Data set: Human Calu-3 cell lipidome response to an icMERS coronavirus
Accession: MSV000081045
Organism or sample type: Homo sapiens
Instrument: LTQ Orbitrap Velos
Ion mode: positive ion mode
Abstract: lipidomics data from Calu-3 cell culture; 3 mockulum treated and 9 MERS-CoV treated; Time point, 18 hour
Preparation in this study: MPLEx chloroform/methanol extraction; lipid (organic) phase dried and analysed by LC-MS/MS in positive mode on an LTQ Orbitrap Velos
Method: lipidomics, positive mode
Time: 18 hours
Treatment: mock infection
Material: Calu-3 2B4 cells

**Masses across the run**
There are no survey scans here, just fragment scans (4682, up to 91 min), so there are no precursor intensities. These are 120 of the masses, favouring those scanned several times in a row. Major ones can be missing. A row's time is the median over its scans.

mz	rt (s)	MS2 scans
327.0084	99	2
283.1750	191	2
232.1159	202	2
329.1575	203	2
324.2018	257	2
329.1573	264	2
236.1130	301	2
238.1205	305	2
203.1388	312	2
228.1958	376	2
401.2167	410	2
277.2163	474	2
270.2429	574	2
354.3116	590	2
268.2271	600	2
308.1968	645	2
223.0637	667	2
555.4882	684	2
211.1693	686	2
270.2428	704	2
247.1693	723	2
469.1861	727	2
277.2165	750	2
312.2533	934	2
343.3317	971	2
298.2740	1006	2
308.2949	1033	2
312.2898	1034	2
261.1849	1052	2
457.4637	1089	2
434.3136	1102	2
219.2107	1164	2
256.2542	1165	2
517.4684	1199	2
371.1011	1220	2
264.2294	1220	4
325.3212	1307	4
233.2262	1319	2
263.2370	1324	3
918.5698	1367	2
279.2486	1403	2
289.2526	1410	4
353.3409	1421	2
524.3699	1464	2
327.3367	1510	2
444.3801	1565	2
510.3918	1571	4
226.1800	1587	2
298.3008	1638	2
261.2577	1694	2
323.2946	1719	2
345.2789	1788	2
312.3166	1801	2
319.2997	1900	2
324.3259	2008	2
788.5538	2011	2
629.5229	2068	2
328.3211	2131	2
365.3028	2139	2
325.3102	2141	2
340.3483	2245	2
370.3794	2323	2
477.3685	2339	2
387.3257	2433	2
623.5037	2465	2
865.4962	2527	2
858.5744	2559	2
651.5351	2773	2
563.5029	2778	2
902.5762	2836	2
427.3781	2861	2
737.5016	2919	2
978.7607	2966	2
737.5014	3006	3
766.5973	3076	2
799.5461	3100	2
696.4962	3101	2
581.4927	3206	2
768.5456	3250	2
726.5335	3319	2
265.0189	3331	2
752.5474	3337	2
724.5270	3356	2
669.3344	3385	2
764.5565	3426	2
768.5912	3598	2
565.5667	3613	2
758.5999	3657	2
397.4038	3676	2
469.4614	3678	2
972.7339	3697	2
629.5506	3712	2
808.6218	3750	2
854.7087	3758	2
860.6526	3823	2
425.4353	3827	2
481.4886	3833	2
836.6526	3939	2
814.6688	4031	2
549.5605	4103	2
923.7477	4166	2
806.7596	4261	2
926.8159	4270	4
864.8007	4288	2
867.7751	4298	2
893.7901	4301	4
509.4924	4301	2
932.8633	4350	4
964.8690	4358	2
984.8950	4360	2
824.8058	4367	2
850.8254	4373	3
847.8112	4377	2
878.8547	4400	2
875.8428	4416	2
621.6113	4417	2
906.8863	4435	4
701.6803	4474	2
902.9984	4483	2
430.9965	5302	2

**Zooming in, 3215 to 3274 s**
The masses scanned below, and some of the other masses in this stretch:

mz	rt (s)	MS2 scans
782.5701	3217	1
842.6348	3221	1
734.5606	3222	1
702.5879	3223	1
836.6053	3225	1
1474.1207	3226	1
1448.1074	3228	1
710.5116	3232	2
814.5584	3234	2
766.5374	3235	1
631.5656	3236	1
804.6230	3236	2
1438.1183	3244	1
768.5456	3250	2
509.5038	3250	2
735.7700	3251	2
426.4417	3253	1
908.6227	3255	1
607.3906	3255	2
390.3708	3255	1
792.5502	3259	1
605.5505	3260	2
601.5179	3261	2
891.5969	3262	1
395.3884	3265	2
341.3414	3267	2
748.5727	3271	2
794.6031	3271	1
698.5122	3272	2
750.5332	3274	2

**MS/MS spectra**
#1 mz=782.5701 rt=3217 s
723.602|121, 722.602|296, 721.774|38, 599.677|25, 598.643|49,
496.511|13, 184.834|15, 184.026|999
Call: Ion formula probably C44H81NO8P+. This scan alone may not settle the call. Much of the strong signal is not assigned to this ion.

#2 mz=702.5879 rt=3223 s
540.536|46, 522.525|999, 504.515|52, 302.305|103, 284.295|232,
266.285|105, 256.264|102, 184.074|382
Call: [M+H]+ of HexCer 34:0;O2, C40H79NO8; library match, given at the level the spectrum supports.
Assigned peaks: m/z 522.525 C34H68NO2+ (C6H12O6 lost) | m/z 504.515 C34H66NO+ (C6H14O7 lost) | m/z 302.305 C18H40NO2+ | m/z 284.295 C18H38NO+ | m/z 266.285 C18H36N+ | m/z 256.264 C16H34NO+

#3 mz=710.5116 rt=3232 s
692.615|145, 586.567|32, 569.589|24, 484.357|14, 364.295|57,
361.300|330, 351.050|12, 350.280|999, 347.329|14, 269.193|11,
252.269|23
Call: Composition C40H73NO7P+; not identified further. This scan alone may not settle the call.

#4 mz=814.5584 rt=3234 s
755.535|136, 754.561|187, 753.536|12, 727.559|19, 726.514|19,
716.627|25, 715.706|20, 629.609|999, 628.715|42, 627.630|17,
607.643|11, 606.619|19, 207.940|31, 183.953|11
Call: Ion formula probably C44H81NO10P+. This scan alone may not settle the call.

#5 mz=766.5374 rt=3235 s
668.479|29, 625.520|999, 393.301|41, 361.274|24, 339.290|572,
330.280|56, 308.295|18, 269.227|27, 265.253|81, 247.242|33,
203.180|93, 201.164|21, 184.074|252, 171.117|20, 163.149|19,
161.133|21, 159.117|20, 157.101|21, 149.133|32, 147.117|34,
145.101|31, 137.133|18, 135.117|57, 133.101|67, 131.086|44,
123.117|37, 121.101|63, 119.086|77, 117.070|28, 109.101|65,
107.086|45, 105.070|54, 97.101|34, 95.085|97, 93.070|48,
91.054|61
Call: Composition C43H77NO8P+; not identified further. Estimated probability 1.00.
Assigned peaks: m/z 625.520 C41H69O4+ (C2H8NO4P lost) | m/z 393.301 C24H41O4+ | m/z 339.290 C21H39O3+ | m/z 330.280 C22H36NO+ | m/z 265.253 C18H33O+ | m/z 203.180 C15H23+ | m/z 184.074 C5H15NO4P+ | m/z 135.117 C10H15+ | m/z 133.101 C10H13+ | m/z 131.086 C10H11+ | m/z 121.101 C9H13+ | m/z 119.086 C9H11+ | m/z 109.101 C8H13+ | m/z 107.086 C8H11+ | m/z 105.070 C8H9+ | m/z 95.085 C7H11+ | m/z 93.070 C7H9+ | m/z 91.054 C7H7+

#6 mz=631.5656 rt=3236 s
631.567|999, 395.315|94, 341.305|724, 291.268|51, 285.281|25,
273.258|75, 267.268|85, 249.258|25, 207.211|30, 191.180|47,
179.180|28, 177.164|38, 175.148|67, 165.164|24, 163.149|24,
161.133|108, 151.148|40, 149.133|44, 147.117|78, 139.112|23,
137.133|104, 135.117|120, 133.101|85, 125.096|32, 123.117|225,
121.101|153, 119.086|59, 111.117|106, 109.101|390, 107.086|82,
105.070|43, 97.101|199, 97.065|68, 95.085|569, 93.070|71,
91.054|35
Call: Ion C41H75O4+, likely [M+H-H2O]+ of C41H76O5; structure open. Estimated probability 0.91.
Assigned peaks: m/z 631.567 C41H75O4+ precursor | m/z 395.315 C24H43O4+ | m/z 341.305 C21H41O3+ | m/z 291.268 C20H35O+ | m/z 273.258 C20H33+ | m/z 267.268 C18H35O+ | m/z 207.211 C15H27+ | m/z 191.180 C14H23+ | m/z 177.164 C13H21+ | m/z 175.148 C13H19+ | m/z 161.133 C12H17+ | m/z 151.148 C11H19+ | m/z 149.133 C11H17+ | m/z 147.117 C11H15+ | m/z 137.133 C10H17+ | m/z 135.117 C10H15+ | m/z 133.101 C10H13+ | m/z 125.096 C8H13O+ | m/z 123.117 C9H15+ | m/z 121.101 C9H13+ | m/z 119.086 C9H11+ | m/z 111.117 C8H15+ | m/z 109.101 C8H13+ | m/z 107.086 C8H11+ | m/z 105.070 C8H9+ | m/z 97.101 C7H13+ | m/z 97.065 C6H9O+ | m/z 95.085 C7H11+ | m/z 93.070 C7H9+ | m/z 91.054 C7H7+

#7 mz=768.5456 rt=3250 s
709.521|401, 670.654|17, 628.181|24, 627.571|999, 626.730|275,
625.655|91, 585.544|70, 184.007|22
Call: Ion formula probably C43H77NO8P+. What was isolated is the M+2 isotope of that ion. Estimated probability 0.86.

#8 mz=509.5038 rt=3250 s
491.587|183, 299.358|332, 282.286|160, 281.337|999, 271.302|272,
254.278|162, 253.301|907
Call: Composition C32H65N2O2+; not identified further. This scan alone may not settle the call. Much of the strong signal is not assigned to this ion.

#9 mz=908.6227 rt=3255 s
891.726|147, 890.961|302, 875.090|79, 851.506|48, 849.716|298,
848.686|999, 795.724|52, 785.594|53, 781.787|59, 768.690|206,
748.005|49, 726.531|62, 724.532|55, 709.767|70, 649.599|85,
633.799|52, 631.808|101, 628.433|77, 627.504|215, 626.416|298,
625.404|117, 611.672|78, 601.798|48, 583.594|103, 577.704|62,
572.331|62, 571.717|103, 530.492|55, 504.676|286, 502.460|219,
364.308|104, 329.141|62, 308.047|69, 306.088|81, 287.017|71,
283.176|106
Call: Ion formula probably C47H91NO13P+. Much of the strong signal is not assigned to this ion.

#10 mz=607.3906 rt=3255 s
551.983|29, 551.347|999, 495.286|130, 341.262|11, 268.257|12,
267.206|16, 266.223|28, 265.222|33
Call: Ion formula probably C38H56O4P+. This scan alone may not settle the call.

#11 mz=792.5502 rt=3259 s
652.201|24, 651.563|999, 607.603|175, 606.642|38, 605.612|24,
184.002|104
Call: Ion formula probably C45H79NO8P+. This scan alone may not settle the call. Estimated probability 0.83.

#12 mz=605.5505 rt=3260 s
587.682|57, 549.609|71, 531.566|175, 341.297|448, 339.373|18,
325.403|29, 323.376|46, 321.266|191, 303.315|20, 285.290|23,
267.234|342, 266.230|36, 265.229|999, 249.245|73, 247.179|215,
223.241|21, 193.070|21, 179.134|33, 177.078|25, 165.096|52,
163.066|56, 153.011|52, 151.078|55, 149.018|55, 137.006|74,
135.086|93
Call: Composition C39H73O4+; not identified further. This scan alone may not settle the call.

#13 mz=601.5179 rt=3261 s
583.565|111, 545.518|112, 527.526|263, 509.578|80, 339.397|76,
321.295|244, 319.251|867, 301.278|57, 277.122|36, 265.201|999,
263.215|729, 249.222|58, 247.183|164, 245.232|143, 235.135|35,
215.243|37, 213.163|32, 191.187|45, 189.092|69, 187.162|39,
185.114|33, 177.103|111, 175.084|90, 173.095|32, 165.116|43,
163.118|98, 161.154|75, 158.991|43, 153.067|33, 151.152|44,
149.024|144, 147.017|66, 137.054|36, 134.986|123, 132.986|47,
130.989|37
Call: Ion formula probably C39H69O4+. This scan alone may not settle the call.

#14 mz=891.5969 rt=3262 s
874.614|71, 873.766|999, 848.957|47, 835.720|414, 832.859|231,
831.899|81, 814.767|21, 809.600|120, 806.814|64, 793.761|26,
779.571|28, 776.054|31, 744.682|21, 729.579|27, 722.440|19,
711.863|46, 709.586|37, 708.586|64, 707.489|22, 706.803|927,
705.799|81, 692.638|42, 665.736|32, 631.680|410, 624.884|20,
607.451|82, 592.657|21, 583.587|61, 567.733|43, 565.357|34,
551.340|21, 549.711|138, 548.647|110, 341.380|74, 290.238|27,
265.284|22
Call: Ion formula probably C47H88O13P+. Another ion of the same compound would help confirm this. Much of the strong signal is not assigned to this ion.

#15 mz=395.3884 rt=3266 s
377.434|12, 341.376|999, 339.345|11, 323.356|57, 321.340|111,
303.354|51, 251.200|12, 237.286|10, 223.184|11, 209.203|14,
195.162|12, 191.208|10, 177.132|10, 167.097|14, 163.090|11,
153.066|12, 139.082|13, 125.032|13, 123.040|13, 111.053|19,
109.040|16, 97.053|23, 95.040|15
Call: Ion formula probably C26H51O2+. This scan alone may not settle the call.

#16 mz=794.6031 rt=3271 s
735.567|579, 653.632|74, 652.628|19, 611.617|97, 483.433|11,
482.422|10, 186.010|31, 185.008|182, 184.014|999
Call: Ion formula probably C46H85NO7P+. This scan alone may not settle the call.

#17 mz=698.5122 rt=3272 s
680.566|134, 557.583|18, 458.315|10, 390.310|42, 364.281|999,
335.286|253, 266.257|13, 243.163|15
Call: Composition C39H73NO7P+; not identified further. This scan alone may not settle the call.

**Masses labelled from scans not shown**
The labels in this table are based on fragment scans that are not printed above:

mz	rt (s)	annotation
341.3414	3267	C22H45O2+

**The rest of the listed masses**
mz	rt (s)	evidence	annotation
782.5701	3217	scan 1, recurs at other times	tentatively C44H81NO8P+ (the spectrum may be mixed) (perhaps background, or a peak's tail)
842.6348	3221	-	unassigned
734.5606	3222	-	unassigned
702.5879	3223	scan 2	putatively HexCer 34:0;O2, C40H79NO8 [M+H]+
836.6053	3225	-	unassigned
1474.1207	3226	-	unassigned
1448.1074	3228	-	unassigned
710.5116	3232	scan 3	probably C40H73NO7P+
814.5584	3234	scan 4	tentatively C44H81NO10P+
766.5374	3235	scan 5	C43H77NO8P+
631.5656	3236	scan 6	probably C41H76O5 [M+H-H2O]+
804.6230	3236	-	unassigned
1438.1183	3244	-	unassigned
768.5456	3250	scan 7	perhaps an isotope peak of C43H77NO8P+
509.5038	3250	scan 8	probably C32H65N2O2+ (the spectrum may be mixed)
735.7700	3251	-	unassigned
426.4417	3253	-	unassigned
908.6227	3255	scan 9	tentatively C47H91NO13P+ (the spectrum may be mixed)
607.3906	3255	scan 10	tentatively C38H56O4P+
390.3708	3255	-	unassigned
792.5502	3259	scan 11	tentatively C45H79NO8P+
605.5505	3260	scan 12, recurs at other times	probably C39H73O4+ (perhaps background, or a peak's tail)
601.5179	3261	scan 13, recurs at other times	tentatively C39H69O4+ (perhaps background, or a peak's tail)
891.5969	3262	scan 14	tentatively C47H88O13P+ (the spectrum may be mixed)
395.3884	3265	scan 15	tentatively C26H51O2+
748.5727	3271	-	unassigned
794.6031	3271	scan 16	tentatively C46H85NO7P+
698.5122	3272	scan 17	probably C39H73NO7P+
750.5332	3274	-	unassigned